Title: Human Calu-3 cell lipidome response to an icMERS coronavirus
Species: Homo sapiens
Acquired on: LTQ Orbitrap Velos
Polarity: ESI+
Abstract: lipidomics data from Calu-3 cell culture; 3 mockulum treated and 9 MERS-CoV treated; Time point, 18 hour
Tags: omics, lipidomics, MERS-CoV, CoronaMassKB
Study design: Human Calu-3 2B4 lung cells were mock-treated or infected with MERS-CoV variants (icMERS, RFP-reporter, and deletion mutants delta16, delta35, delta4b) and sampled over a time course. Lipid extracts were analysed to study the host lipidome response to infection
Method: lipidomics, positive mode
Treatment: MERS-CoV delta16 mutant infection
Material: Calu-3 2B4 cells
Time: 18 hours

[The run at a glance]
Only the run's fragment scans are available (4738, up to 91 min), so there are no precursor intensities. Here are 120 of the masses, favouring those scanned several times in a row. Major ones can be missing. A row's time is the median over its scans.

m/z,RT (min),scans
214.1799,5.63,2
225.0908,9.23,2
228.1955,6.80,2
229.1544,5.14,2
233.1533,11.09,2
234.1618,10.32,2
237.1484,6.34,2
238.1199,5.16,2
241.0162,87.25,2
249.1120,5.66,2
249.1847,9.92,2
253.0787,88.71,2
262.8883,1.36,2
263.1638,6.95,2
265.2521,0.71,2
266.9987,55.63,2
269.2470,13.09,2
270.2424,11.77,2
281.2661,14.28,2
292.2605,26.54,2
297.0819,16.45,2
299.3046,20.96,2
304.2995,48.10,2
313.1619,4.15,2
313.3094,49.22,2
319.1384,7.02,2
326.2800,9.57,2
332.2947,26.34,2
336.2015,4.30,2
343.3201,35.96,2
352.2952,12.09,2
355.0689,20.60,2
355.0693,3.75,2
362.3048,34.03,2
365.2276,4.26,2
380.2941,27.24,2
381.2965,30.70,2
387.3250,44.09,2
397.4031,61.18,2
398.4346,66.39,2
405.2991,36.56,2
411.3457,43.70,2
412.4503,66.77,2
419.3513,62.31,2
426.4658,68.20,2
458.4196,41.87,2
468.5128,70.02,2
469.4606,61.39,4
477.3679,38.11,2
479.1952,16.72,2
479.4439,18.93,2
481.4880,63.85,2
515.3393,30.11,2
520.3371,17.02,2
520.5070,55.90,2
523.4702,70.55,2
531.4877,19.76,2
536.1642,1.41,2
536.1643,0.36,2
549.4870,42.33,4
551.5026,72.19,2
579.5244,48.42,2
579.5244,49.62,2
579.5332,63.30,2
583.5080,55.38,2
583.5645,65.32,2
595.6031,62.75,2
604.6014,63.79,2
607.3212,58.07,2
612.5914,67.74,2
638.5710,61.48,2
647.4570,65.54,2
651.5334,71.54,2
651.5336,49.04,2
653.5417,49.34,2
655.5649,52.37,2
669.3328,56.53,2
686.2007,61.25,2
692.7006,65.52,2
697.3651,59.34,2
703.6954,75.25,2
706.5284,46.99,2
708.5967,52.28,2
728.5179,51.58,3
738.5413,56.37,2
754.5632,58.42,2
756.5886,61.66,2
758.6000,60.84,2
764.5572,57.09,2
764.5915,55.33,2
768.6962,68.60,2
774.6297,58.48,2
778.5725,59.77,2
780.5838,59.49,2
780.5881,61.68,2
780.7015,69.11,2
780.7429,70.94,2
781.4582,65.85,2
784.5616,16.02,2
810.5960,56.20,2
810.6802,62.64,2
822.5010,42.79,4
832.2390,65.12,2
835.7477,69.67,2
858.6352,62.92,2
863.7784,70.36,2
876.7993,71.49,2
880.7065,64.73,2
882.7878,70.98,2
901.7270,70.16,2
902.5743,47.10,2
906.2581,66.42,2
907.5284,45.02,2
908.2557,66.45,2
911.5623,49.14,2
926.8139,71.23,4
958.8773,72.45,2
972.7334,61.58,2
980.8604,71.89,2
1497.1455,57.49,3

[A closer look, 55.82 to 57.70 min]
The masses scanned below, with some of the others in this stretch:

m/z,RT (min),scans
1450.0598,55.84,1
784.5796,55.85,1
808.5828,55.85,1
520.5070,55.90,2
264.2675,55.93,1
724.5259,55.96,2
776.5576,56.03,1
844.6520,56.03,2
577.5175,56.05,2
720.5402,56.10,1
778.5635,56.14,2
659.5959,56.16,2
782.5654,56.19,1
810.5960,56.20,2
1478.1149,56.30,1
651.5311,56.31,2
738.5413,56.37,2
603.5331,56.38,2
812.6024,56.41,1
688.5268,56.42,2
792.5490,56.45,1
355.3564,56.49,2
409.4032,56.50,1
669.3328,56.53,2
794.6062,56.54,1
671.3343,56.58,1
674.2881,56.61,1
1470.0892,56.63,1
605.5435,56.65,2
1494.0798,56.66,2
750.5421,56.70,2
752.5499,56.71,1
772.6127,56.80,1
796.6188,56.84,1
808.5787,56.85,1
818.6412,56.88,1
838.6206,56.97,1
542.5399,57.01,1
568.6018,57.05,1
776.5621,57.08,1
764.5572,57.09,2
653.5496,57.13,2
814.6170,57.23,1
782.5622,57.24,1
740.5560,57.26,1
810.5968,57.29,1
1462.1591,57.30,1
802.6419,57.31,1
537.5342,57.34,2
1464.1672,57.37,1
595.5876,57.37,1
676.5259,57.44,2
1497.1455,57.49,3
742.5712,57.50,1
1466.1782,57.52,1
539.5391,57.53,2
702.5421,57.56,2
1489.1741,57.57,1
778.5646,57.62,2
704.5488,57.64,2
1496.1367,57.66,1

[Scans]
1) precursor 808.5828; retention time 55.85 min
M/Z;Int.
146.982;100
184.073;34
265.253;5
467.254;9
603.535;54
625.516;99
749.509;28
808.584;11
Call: A weak lead: PC 36:2, C44H84NO8P, [M+Na]+. A better scan would help confirm this.
Peak assignments: 808.584 precursor; 749.509 C41H75NaO8P+ (loss of C3H9N); 467.254 C23H41NaO6P+; 265.253 C18H33O+; 146.982 C2H5NaO4P+

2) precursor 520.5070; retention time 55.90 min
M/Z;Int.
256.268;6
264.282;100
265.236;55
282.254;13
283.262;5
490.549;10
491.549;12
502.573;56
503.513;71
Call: Composition C34H66NO2+; not identified further. A better scan would help confirm this. Much of the strong signal is not assigned to this ion.

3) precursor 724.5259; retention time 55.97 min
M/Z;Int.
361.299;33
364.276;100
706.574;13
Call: Tentative composition C41H75NO7P+. A better scan would help confirm this.
Peak assignments: 361.299 C23H39NO2+•

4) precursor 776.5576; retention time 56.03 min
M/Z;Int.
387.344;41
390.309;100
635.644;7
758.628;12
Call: Tentative composition C45H79NO7P+. A better scan would help confirm this.

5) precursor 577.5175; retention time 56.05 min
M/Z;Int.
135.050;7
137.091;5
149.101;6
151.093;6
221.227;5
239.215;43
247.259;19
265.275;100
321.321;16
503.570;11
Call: Composition C37H69O4+; not identified further. A better scan would help confirm this. Much of the strong signal is not assigned to this ion.

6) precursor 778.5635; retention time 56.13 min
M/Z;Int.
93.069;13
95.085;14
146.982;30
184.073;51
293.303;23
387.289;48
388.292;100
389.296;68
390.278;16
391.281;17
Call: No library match. Formula: undetermined. Small ions: 95.085 C7H11+, 93.069 C7H9+.

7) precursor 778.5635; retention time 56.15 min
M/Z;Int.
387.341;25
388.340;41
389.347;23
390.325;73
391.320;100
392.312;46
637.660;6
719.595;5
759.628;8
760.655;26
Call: Tentative composition C45H79NO7P+. What was isolated is the M+2 isotope of that ion.

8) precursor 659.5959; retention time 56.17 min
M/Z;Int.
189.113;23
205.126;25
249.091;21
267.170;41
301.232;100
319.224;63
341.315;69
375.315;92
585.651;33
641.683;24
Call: Composition C43H79O4+; not identified further. A better scan would help confirm this. Much of the strong signal is not assigned to this ion.

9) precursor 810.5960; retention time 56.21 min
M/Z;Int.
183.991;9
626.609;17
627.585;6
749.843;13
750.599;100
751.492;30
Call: Composition C46H85NO8P+; not identified further. A better scan would help confirm this.

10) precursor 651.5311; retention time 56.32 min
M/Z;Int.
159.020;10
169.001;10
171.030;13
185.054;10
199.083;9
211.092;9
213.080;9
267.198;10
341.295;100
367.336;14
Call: Composition C43H71O4+; not identified further. A better scan would help confirm this. Much of the strong signal is not assigned to this ion.

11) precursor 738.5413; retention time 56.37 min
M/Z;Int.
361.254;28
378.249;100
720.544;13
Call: Tentative composition C42H77NO7P+.

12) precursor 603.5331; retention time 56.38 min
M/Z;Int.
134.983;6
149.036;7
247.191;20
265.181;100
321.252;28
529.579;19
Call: Tentative composition C39H71O4+.

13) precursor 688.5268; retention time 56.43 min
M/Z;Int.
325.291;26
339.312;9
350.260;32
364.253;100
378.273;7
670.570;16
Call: Likely formula C38H74NO7P ([M+H]+, ion C38H75NO7P+). Class: Glycerophospholipids. A better scan would help confirm this.

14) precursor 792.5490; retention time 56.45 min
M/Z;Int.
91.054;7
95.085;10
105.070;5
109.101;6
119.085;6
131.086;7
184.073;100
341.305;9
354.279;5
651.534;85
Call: Tentative composition C45H79NO8P+. A better scan would help confirm this.
Peak assignments: 651.534 C43H71O4+; 354.279 C24H36NO+; 341.305 C21H41O3+; 184.073 C5H15NO4P+; 131.086 C10H11+; 119.085 C9H11+; 109.101 C8H13+; 105.070 C8H9+; 95.085 C7H11+; 91.054 C7H7+

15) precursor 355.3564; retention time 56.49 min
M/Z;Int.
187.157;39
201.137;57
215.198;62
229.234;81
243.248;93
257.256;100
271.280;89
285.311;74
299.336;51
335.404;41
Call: Composition C23H47O2+; not identified further. A better scan would help confirm this. Much of the strong signal is not assigned to this ion.

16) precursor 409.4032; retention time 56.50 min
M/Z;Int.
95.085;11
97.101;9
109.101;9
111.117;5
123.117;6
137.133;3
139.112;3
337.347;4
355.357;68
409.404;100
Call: Ion C27H53O2+; neutral C27H52O2, RDBE 2; structure open.
Peak assignments: 409.404 precursor; 355.357 C23H47O2+ (loss of C4H6); 337.347 C23H45O+ (loss of C4H8O); 139.112 C9H15O+; 137.133 C10H17+; 123.117 C9H15+; 111.117 C8H15+; 109.101 C8H13+; 97.101 C7H13+; 95.085 C7H11+

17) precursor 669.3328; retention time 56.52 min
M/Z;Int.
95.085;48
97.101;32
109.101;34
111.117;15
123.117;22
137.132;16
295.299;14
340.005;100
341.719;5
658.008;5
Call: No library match. Formula: undetermined. Small ions: 137.132 C10H17+, 123.117 C9H15+, 111.117 C8H15+, 109.101 C8H13+, 97.101 C7H13+, 95.085 C7H11+.

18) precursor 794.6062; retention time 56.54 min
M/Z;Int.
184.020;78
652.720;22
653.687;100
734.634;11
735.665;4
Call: Tentative composition C46H85NO7P+. A better scan would help confirm this. Much of the strong signal is not assigned to this ion.

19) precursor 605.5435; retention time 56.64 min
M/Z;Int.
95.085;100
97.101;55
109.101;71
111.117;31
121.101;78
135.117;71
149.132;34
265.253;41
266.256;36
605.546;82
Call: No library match. Formula: undetermined. Small ions: 149.132 C11H17+, 135.117 C10H15+, 121.101 C9H13+, 111.117 C8H15+, 109.101 C8H13+, 97.101 C7H13+, 95.085 C7H11+.

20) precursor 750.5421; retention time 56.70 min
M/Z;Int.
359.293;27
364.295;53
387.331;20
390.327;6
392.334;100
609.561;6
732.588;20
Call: Tentative composition C43H77NO7P+. A better scan would help confirm this.

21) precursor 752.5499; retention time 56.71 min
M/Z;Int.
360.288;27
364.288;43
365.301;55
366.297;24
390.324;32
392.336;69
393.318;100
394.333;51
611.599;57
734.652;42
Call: Tentative composition C43H77NO7P+. What was isolated is the M+2 isotope of that ion.

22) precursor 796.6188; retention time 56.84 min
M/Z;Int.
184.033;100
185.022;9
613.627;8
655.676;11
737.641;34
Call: Tentative composition C46H87NO7P+. A better scan would help confirm this. Much of the strong signal is not assigned to this ion.

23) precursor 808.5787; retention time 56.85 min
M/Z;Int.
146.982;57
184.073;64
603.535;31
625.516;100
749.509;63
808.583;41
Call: A weak lead: PC 36:2, C44H84NO8P, [M+Na]+. A better scan would help confirm this.
Peak assignments: 808.583 precursor; 749.509 C41H75NaO8P+ (loss of C3H9N); 603.535 C39H71O4+; 146.982 C2H5NaO4P+

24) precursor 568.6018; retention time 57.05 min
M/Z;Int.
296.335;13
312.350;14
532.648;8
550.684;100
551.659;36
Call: Composition C37H78NO2+; not identified further. A better scan would help confirm this.

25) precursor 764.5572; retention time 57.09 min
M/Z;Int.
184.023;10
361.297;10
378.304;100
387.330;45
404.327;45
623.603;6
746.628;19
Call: Tentative composition C44H79NO7P+. Class: Glycerophospholipids. A better scan would help confirm this.
Peak assignments: 404.327 C26H44O3+•

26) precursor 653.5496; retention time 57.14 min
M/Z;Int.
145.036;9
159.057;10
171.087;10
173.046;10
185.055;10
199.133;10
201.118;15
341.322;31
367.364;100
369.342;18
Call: Composition C43H73O4+; not identified further. A better scan would help confirm this. Much of the strong signal is not assigned to this ion.

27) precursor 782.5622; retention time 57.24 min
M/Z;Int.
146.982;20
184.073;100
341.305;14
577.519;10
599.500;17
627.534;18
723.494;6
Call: Tentative composition C42H82NNaO8P+.
Peak assignments: 723.494 C39H73NaO8P+ (loss of C3H9N); 341.305 C21H41O3+; 146.982 C2H5NaO4P+

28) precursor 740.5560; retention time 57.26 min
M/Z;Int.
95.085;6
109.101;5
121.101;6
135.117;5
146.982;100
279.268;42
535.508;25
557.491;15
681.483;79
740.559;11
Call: Likely formula C40H80NO7P ([M+Na]+, ion C40H80NNaO7P+). Class: Glycerophospholipids.
Peak assignments: 740.559 precursor; 681.483 C37H71NaO7P+ (loss of C3H9N); 535.508 C35H67O3+; 279.268 C19H35O+; 146.982 C2H5NaO4P+; 135.117 C10H15+; 121.101 C9H13+; 109.101 C8H13+; 95.085 C7H11+

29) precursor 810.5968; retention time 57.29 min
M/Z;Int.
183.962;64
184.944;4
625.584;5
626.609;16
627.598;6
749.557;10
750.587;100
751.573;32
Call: Tentative composition C46H85NO8P+. A better scan would help confirm this.

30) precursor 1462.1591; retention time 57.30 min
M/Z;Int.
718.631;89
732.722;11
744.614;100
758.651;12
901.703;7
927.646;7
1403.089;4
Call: Tentative composition C80H164N2NaO14P2+. This ion alone may not settle the call. Much of the strong signal is not assigned to this ion.

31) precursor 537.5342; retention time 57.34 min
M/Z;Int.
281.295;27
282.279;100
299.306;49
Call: Likely N-[2-(hexadecanoylamino)ethyl]hexadecanamide, CCCCCCCCCCCCCCCC(=O)NCCNC(=O)CCCCCCCCCCCCCCC or a close isomer (C34H68N2O2, [M+H]+). Class: Fatty Acyls.
Peak assignments: 299.306 C18H39N2O+; 282.279 C18H36NO+; 281.295 C18H37N2+

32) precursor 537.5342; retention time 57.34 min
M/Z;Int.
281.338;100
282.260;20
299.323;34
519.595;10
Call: Composition C34H69N2O2+; not identified further. A better scan would help confirm this. Much of the strong signal is not assigned to this ion.

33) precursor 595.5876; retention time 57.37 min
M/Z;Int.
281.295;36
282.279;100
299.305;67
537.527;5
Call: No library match. Ranked ion formulas (unconfirmed): C36H75N4O2+, score 0.26.

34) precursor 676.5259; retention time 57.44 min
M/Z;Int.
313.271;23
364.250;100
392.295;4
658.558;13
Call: Composition C37H75NO7P+; not identified further. A better scan would help confirm this.

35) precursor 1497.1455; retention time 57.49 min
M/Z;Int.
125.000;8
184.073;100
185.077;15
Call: Tentative composition C82H164NO17P2+. A better scan would help confirm this.
Peak assignments: 184.073 C5H15NO4P+; 125.000 C2H6O4P+

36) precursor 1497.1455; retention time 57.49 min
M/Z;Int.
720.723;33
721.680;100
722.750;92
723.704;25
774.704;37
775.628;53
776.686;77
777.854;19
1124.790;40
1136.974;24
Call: Tentative composition C82H164NO17P2+. Much of the strong signal is not assigned to this ion.

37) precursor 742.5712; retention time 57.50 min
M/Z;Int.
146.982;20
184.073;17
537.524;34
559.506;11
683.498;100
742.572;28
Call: Tentative composition C40H82NNaO7P+. Class: Glycerophospholipids.
Peak assignments: 742.572 precursor; 683.498 C37H73NaO7P+ (loss of C3H9N); 537.524 C35H69O3+; 146.982 C2H5NaO4P+

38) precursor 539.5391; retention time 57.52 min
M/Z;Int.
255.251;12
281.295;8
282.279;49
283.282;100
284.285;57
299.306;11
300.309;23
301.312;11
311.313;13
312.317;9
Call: Tentative composition C34H69N2O2+. What was isolated is the M+2 isotope of that ion.

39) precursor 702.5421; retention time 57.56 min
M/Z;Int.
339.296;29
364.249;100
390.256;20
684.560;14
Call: Composition C39H77NO7P+; not identified further. Class: Glycerophospholipids. A better scan would help confirm this.
Peak assignments: 364.249 C21H34NO4+

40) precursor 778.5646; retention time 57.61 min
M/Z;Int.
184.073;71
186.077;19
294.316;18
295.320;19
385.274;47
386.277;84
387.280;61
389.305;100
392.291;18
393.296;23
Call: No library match. Formula: undetermined.

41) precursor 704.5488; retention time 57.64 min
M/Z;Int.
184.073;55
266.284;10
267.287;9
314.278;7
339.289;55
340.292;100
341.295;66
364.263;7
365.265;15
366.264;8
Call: Tentative composition C39H77NO7P+. What was isolated is the M+2 isotope of that ion.

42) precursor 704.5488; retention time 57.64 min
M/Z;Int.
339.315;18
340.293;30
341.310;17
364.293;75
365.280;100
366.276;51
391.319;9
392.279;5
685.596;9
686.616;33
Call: Tentative composition C39H77NO7P+. What was isolated is the M+2 isotope of that ion.

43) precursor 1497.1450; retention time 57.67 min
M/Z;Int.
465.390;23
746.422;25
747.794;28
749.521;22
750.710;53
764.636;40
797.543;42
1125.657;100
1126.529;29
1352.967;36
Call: Tentative composition C82H164NO17P2+. A better scan would help confirm this. Much of the strong signal is not assigned to this ion.

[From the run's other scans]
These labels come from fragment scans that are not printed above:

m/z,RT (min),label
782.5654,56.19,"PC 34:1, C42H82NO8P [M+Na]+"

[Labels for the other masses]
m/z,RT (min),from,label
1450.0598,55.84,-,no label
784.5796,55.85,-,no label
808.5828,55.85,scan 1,"tentatively PC 36:2, C44H84NO8P [M+Na]+"
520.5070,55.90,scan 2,probably C34H66NO2+ (the spectrum may be mixed)
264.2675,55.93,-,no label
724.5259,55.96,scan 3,tentatively C41H75NO7P+
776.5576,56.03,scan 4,tentatively C45H79NO7P+
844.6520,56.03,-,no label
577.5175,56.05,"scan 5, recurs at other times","probably C37H69O4+ (the spectrum may be mixed) (perhaps background, or a peak's tail)"
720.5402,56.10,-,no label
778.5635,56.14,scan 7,perhaps an isotope peak of C45H79NO7P+
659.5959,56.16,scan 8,probably C43H79O4+ (the spectrum may be mixed)
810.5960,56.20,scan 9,probably C46H85NO8P+
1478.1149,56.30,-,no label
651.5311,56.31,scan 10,probably C43H71O4+ (the spectrum may be mixed)
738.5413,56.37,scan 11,tentatively C42H77NO7P+
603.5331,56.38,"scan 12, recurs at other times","tentatively C39H71O4+ (perhaps background, or a peak's tail)"
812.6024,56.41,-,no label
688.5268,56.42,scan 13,probably C38H74NO7P [M+H]+
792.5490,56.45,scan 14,tentatively C45H79NO8P+
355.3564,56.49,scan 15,probably C23H47O2+ (the spectrum may be mixed)
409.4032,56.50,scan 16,C27H53O2+
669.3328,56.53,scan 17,no label
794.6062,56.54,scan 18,tentatively C46H85NO7P+ (the spectrum may be mixed)
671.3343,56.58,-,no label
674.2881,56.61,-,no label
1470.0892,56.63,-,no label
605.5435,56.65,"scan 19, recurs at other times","no label (perhaps background, or a peak's tail)"
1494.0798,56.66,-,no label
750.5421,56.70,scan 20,tentatively C43H77NO7P+
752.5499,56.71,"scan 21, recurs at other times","perhaps an isotope peak of C43H77NO7P+ (perhaps background, or a peak's tail)"
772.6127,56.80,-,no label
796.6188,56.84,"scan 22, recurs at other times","tentatively C46H87NO7P+ (the spectrum may be mixed) (perhaps background, or a peak's tail)"
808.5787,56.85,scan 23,"tentatively PC 36:2, C44H84NO8P [M+Na]+"
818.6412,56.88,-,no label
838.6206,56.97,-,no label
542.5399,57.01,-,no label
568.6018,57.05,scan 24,probably C37H78NO2+
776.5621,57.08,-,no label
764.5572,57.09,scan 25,tentatively C44H79NO7P+
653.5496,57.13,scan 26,probably C43H73O4+ (the spectrum may be mixed)
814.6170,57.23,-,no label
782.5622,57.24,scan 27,tentatively C42H82NNaO8P+
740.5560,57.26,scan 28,probably C40H80NO7P [M+Na]+
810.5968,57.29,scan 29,tentatively C46H85NO8P+
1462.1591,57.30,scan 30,tentatively C80H164N2NaO14P2+ (the spectrum may be mixed)
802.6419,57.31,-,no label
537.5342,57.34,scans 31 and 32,"likely N-[2-(hexadecanoylamino)ethyl]hexadecanamide or an isomer, C34H68N2O2 [M+H]+, usually a lab contaminant"
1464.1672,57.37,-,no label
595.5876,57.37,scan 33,no label
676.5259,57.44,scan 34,probably C37H75NO7P+
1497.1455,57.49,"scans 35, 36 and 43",tentatively C82H164NO17P2+
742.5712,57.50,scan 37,tentatively C40H82NNaO7P+
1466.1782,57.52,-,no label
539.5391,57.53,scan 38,perhaps an isotope peak of C34H69N2O2+
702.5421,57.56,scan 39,probably C39H77NO7P+
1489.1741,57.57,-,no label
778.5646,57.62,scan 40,no label
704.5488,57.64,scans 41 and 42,perhaps an isotope peak of C39H77NO7P+
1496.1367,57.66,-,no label